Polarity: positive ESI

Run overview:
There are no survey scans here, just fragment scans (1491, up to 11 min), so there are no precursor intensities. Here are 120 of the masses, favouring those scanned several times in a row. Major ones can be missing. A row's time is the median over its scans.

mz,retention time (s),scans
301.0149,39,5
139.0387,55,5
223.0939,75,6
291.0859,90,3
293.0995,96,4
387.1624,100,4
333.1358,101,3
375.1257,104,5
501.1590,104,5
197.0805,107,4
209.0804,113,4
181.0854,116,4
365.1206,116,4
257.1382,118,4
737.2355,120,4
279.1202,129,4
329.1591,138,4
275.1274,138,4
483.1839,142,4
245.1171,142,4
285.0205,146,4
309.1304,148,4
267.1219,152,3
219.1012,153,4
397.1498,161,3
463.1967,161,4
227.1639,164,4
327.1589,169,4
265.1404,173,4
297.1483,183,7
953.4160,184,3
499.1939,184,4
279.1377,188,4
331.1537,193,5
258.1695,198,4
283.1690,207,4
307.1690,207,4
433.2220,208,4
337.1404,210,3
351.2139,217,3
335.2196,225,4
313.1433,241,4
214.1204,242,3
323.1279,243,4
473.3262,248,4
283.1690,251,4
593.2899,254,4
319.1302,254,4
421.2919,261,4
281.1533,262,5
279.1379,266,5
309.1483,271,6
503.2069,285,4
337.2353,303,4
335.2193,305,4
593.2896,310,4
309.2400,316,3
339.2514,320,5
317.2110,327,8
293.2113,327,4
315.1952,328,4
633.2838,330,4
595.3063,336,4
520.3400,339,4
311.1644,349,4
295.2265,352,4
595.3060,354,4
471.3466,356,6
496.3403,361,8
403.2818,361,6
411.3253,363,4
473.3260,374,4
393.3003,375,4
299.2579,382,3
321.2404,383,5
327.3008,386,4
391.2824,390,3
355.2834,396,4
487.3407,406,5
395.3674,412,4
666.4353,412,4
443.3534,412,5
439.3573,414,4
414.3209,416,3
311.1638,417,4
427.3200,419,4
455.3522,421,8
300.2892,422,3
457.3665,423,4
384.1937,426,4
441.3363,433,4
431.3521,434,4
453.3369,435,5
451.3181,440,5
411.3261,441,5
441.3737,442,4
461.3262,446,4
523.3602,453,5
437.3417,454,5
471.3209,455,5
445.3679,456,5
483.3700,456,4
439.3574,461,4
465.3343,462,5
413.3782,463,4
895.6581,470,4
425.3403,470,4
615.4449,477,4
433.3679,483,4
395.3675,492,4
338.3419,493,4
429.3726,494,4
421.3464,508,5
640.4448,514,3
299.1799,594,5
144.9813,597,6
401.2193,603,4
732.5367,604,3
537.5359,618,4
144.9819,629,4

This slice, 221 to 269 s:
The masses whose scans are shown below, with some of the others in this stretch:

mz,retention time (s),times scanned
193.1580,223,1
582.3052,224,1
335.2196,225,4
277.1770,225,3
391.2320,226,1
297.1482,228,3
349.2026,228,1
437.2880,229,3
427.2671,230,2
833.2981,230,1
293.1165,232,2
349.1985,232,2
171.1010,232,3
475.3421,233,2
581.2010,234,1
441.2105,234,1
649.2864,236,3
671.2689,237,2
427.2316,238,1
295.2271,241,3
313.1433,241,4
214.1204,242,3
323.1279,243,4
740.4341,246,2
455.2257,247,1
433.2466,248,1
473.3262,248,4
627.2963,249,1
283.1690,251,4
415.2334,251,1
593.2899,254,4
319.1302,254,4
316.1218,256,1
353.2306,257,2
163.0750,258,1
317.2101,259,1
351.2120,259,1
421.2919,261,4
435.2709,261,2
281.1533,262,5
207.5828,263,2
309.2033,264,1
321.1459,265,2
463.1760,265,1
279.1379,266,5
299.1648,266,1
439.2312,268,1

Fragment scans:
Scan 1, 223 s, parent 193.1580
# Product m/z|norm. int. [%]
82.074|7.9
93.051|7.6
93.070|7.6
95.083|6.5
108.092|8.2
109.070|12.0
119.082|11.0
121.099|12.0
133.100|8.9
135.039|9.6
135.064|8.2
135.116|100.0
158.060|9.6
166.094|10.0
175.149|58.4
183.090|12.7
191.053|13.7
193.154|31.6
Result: The ion is C13H21O+. This scan alone may not settle the call.

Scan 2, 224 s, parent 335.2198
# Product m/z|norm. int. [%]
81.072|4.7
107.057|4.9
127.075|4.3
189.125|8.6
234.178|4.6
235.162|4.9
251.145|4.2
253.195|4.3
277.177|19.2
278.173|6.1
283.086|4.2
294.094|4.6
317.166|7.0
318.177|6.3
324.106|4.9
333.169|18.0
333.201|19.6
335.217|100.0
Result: Ion formula probably C18H32NaO4+.

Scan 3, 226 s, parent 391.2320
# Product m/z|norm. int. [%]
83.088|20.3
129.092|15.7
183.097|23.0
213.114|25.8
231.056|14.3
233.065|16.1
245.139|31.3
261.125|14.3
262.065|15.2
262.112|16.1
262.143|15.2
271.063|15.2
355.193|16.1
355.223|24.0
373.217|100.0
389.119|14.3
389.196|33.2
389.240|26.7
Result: Ion formula probably C19H35O8+. This scan alone may not settle the call.

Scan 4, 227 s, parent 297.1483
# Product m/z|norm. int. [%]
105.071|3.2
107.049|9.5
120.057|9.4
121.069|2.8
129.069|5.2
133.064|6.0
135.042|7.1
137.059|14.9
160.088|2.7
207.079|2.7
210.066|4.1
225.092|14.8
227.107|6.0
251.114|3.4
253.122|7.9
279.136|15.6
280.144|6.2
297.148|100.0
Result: The ion is C19H21O3+. Confidence 0.99.
Possible structures for C19H20O3 [M+H]+ (probability):
- Cryptotanshinone, CC1COC2=C1C(=O)C(=O)c1c2ccc2c1CCCC2(C)C: 35%
- not listed: 65%
Peak assignments:
- 107.049: C7H7O+
- 120.057: C8H8O+•
- 129.069: C10H9+
- 133.064: C9H9O+
- 137.059: C8H9O2+
- 160.088: C11H12O+•
- 210.066: C14H10O2+•
- 227.107: C15H15O2+ loss of C4H6O
- 253.122: C17H17O2+ loss of C2H4O
- 279.136: C19H19O2+ loss of H2O
- 280.144: C19H20O2+•
- 297.148: C19H21O3+ precursor

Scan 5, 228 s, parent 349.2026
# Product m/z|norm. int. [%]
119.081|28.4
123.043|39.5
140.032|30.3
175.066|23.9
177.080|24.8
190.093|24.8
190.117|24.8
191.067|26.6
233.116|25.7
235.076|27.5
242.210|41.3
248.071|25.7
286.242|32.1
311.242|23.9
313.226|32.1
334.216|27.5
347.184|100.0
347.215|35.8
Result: Precursor loses HCl to 313.226. By mass alone: 119.081 C4H11N2O2+. No formula scored well. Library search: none.

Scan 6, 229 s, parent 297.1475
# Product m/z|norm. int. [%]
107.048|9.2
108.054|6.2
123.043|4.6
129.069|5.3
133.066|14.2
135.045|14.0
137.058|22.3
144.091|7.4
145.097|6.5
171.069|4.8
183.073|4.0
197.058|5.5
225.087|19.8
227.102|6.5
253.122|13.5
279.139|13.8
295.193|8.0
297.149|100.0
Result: The ion is C19H21O3+. This scan alone may not settle the call.

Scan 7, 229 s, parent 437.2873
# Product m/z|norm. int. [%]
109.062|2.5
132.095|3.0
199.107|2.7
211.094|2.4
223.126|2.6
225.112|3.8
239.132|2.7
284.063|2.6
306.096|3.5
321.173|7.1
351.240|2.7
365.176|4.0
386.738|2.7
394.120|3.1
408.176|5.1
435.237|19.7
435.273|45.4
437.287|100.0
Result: Ion formula probably C25H41O6+. This scan alone may not settle the call.

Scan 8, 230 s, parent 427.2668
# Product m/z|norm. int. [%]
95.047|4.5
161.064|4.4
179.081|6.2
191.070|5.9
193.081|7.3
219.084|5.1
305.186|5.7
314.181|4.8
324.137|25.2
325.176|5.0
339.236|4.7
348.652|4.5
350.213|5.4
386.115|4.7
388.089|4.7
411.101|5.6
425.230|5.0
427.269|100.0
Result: Ion formula probably C23H39O7+. This scan alone may not settle the call.

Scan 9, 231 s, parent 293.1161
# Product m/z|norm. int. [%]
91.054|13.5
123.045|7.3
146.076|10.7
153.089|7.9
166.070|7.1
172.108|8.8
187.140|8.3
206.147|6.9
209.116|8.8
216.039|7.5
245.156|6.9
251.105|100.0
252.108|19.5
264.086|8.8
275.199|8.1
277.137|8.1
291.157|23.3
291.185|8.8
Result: The ion is C19H17O3+. This scan alone may not settle the call. Confidence 0.93.
Peak assignments:
- 91.054: C7H7+
- 123.045: C7H7O2+
- 251.105: C17H15O2+ loss of C2H2O

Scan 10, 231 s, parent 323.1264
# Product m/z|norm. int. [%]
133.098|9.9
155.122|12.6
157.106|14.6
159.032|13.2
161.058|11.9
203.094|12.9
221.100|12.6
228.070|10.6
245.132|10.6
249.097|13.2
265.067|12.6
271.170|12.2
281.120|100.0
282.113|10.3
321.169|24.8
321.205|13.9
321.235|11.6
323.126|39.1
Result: Ion formula probably C20H19O4+. This scan alone may not settle the call.

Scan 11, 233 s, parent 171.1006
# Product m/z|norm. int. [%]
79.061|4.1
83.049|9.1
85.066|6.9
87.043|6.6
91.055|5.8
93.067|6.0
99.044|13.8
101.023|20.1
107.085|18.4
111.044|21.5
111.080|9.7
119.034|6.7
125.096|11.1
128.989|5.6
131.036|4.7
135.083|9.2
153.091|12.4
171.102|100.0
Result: Ion C9H15O3+, likely [M+H]+ of C9H14O3; structure open. This scan alone may not settle the call. Confidence 0.82.
Possible structures for C9H14O3 [M+H]+ (probability):
- 4-methoxy-2-propyl-2,3-dihydropyran-6-one, CCCC1CC(OC)=CC(=O)O1: 10%
- not listed: 90%
Peak assignments:
- 83.049: C5H7O+ loss of C4H8O2
- 91.055: C7H7+
- 99.044: C5H7O2+ loss of C4H8O
- 101.023: C4H5O3+ loss of C5H10
- 107.085: C8H11+ loss of CH2O2 + H2O
- 111.044: C6H7O2+ loss of C3H8O
- 111.080: C7H11O+ loss of C2H4O2
- 125.096: C8H13O+ loss of CH2O2
- 153.091: C9H13O2+ loss of H2O
- 171.102: C9H15O3+ precursor

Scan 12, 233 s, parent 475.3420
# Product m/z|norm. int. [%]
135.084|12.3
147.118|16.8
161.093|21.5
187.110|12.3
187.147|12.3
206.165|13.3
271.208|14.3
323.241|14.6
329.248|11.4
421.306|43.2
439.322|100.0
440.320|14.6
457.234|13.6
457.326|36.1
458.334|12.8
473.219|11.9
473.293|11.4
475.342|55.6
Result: The ion is C29H47O5+.

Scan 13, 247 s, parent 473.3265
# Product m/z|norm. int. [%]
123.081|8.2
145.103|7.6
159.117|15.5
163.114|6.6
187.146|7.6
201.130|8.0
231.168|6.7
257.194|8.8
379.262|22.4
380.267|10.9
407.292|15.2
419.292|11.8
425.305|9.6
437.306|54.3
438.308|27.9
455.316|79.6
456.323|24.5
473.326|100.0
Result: The ion is C29H45O5+. Confidence 0.98.
Peak assignments:
- 123.081: C8H11O+
- 159.117: C12H15+
- 379.262: C26H35O2+
- 407.292: C28H39O2+
- 419.292: C29H39O2+ loss of 3 H2O
- 425.305: C28H41O3+ loss of CH4O2
- 437.306: C29H41O3+ loss of 2 H2O
- 455.316: C29H43O4+ loss of H2O
- 456.323: C29H44O4+•
- 473.326: C29H45O5+ precursor

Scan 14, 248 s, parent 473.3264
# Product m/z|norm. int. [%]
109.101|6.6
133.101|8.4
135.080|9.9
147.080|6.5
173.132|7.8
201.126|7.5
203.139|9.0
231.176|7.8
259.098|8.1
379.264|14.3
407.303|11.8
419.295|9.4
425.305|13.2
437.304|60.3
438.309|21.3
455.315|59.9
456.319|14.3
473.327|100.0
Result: The ion is C29H45O5+. Confidence 0.99.
Peak assignments:
- 109.101: C8H13+
- 133.101: C10H13+
- 135.080: C9H11O+
- 147.080: C10H11O+
- 173.132: C13H17+
- 201.126: C14H17O+
- 379.264: C26H35O2+
- 419.295: C29H39O2+ loss of 3 H2O
- 425.305: C28H41O3+ loss of CH4O2
- 437.304: C29H41O3+ loss of 2 H2O
- 455.315: C29H43O4+ loss of H2O
- 473.327: C29H45O5+ precursor

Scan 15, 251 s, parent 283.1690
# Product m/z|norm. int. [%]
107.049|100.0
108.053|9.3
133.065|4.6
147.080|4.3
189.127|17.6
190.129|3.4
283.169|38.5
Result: The ion is C19H23O2+. Confidence 1.00.
Possible structures for C19H24O3 [M+H-H2O]+ (probability):
- Centrolobol, Oc1ccc(CCCCC(O)CCc2ccc(O)cc2)cc1: 10%
- not listed: 90%
Peak assignments:
- 107.049: C7H7O+
- 133.065: C9H9O+
- 147.080: C10H11O+
- 189.127: C13H17O+ loss of C6H6O
- 283.169: C19H23O2+ precursor

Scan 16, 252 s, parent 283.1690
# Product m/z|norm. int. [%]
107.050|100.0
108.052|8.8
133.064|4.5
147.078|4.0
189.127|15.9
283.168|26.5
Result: The ion is C19H23O2+. Confidence 1.00.
Possible structures for C19H24O3 [M+H-H2O]+ (probability):
- Centrolobol, Oc1ccc(CCCCC(O)CCc2ccc(O)cc2)cc1: 10%
- not listed: 90%
Peak assignments:
- 107.050: C7H7O+
- 133.064: C9H9O+
- 189.127: C13H17O+ loss of C6H6O
- 283.168: C19H23O2+ precursor

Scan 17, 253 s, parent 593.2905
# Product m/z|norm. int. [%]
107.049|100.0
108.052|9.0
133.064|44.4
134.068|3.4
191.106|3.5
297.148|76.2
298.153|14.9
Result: The ion is C38H41O6+. Confidence 0.96.
Peak assignments:
- 107.049: C7H7O+
- 133.064: C9H9O+
- 297.148: C19H21O3+

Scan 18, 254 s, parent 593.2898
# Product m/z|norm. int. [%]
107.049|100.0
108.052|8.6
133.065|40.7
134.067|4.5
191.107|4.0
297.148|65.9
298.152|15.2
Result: The ion is C38H41O6+. Confidence 0.96.
Peak assignments:
- 107.049: C7H7O+
- 133.065: C9H9O+
- 297.148: C19H21O3+

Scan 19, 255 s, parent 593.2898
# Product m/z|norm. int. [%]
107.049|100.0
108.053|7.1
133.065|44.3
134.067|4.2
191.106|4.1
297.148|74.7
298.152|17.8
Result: The ion is C38H41O6+. Confidence 0.96.
Peak assignments:
- 107.049: C7H7O+
- 133.065: C9H9O+
- 191.106: C12H15O2+
- 297.148: C19H21O3+

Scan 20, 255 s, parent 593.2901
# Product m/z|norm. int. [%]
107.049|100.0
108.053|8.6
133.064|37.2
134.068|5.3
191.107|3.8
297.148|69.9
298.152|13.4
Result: The ion is C38H41O6+. Confidence 0.96.
Peak assignments:
- 107.049: C7H7O+
- 133.064: C9H9O+
- 297.148: C19H21O3+

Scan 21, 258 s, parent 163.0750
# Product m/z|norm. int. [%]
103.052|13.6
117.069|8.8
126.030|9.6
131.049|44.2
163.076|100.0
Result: The ion is C10H11O2+. Confidence 1.00.
Peak assignments:
- 131.049: C9H7O+ loss of CH4O
- 163.076: C10H11O2+ precursor

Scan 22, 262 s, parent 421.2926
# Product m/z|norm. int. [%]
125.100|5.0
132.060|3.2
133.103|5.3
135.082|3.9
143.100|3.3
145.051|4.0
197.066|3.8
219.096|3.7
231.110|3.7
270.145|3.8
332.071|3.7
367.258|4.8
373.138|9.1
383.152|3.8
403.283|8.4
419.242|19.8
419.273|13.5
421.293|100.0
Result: Ion formula probably C25H41O5+. This scan alone may not settle the call.

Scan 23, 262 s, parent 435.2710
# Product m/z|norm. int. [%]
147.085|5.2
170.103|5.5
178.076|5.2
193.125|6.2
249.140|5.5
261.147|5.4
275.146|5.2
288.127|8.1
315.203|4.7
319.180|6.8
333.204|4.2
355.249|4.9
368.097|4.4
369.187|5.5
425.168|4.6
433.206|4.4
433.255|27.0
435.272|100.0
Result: Ion formula probably C23H40NaO6+. This scan alone may not settle the call.

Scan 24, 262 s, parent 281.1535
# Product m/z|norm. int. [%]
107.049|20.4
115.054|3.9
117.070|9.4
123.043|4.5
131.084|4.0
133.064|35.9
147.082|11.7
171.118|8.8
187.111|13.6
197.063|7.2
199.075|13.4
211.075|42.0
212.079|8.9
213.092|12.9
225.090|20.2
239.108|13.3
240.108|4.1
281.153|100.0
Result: Ion C19H21O2+, likely [M+H]+ of C19H20O2; structure open. Confidence 0.81.
Possible structures for C19H20O2 [M+H]+ (probability):
- Oc1ccc2cc1Oc1ccc(cc1)CCCC=CCC2: 38%
- not listed: 62%
Peak assignments:
- 107.049: C7H7O+
- 115.054: C9H7+
- 117.070: C9H9+
- 123.043: C7H7O2+
- 133.064: C9H9O+
- 187.111: C13H15O+ loss of C6H6O
- 199.075: C13H11O2+ loss of C6H10
- 211.075: C14H11O2+ loss of C5H10
- 225.090: C15H13O2+ loss of C4H8
- 281.153: C19H21O2+ precursor

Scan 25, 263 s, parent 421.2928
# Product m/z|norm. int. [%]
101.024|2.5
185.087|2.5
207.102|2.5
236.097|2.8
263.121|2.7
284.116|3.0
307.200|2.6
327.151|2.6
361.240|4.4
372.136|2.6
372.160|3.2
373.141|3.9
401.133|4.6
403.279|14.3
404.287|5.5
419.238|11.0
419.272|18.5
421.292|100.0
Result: Ion formula probably C25H41O5+. This scan alone may not settle the call.

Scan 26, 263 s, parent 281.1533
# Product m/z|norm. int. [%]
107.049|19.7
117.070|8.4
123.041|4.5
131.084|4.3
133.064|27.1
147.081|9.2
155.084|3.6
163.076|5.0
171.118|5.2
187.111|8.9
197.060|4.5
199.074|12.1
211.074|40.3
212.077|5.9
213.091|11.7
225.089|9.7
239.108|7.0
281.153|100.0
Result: Ion C19H21O2+, likely [M+H]+ of C19H20O2; structure open. Confidence 0.81.
Possible structures for C19H20O2 [M+H]+ (probability):
- Oc1ccc2cc1Oc1ccc(cc1)CCCC=CCC2: 38%
- not listed: 62%
Peak assignments:
- 107.049: C7H7O+
- 117.070: C9H9+
- 131.084: C10H11+
- 133.064: C9H9O+
- 147.081: C10H11O+
- 187.111: C13H15O+ loss of C6H6O
- 197.060: C13H9O2+ loss of C6H12
- 211.074: C14H11O2+ loss of C5H10
- 213.091: C14H13O2+ loss of C5H8
- 281.153: C19H21O2+ precursor

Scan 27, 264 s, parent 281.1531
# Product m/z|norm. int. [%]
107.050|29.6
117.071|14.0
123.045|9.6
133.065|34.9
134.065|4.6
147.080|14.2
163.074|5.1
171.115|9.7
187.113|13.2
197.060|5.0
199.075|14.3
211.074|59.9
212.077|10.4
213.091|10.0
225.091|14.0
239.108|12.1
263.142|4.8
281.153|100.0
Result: Ion C19H21O2+, likely [M+H]+ of C19H20O2; structure open. Confidence 0.82.
Possible structures for C19H20O2 [M+H]+ (probability):
- Oc1ccc2cc1Oc1ccc(cc1)CCCC=CCC2: 39%
- not listed: 61%
Peak assignments:
- 107.050: C7H7O+
- 123.045: C7H7O2+
- 133.065: C9H9O+
- 147.080: C10H11O+
- 163.074: C10H11O2+
- 197.060: C13H9O2+ loss of C6H12
- 199.075: C13H11O2+ loss of C6H10
- 211.074: C14H11O2+ loss of C5H10
- 213.091: C14H13O2+ loss of C5H8
- 225.091: C15H13O2+ loss of C4H8
- 263.142: C19H19O+ loss of H2O
- 281.153: C19H21O2+ precursor

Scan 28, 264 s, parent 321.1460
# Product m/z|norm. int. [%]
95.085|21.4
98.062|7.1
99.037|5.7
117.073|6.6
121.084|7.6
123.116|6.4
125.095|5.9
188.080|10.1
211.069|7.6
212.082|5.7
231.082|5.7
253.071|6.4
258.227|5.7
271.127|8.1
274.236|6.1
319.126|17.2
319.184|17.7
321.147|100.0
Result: By mass alone: 95.085 C7H11+. No formula scored well. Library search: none.

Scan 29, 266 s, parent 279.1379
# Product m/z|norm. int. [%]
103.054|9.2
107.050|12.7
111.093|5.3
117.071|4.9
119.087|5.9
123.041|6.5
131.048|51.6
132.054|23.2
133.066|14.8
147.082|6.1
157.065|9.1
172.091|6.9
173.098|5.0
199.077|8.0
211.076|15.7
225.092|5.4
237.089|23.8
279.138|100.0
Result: The ion is C19H19O2+.

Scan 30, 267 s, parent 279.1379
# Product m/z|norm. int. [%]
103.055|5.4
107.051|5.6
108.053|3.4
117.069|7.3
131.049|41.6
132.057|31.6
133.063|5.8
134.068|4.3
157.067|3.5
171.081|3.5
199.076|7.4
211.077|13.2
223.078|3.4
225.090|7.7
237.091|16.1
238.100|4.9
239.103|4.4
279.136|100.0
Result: Ion formula probably C19H19O2+. This scan alone may not settle the call. Confidence 0.90.
Peak assignments:
- 117.069: C9H9+
- 131.049: C9H7O+
- 132.057: C9H8O+•
- 171.081: C12H11O+
- 225.090: C15H13O2+ loss of C4H6
- 237.091: C16H13O2+ loss of C3H6
- 279.136: C19H19O2+ precursor

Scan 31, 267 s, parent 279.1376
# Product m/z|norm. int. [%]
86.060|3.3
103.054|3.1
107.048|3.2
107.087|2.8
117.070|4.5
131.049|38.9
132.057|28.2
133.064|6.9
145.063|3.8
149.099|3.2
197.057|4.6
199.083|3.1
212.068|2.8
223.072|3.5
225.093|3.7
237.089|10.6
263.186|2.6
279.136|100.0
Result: Ion formula probably C19H19O2+. Confidence 0.63.
Peak assignments:
- 103.054: C8H7+
- 117.070: C9H9+
- 131.049: C9H7O+
- 132.057: C9H8O+•
- 279.136: C19H19O2+ precursor

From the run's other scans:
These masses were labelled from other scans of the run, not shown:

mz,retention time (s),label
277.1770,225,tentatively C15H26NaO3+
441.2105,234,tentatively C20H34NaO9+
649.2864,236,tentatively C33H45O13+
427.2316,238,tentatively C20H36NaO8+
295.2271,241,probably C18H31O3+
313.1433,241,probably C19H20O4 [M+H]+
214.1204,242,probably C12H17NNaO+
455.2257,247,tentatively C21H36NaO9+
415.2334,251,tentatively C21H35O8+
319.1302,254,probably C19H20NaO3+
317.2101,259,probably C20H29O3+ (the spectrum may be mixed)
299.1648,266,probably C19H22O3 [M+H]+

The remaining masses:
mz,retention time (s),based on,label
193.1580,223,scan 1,probably C13H21O+
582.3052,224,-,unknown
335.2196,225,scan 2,tentatively C18H32NaO4+
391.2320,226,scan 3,tentatively C19H35O8+
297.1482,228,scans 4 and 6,C19H21O3+
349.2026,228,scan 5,unknown
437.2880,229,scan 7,tentatively C25H41O6+
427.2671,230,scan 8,tentatively C23H39O7+
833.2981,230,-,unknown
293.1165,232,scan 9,probably C19H17O3+
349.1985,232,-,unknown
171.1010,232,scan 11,probably C9H14O3 [M+H]+
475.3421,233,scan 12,probably C29H47O5+
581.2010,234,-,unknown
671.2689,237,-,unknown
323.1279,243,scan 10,tentatively C20H19O4+
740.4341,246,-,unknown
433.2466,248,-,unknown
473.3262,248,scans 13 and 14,C29H45O5+
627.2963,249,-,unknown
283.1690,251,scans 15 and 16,C19H23O2+
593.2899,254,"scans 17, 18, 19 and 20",C38H41O6+
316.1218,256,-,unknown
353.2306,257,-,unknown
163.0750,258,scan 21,C10H11O2+
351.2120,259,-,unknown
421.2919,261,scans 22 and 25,tentatively C25H41O5+
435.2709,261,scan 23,tentatively C23H40NaO6+
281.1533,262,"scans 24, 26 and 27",probably C19H20O2 [M+H]+
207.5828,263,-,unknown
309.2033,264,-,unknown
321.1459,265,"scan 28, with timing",probably [M+Na]+ of the molecule that gives 299.1648 (C19H22O3)
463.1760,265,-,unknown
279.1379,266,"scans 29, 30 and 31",probably C19H19O2+
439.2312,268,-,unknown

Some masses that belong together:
- At 266 s, 2 masses probably come from one molecule, C19H22O3: 299.1648 [M+H]+ and 321.1459 [M+Na]+.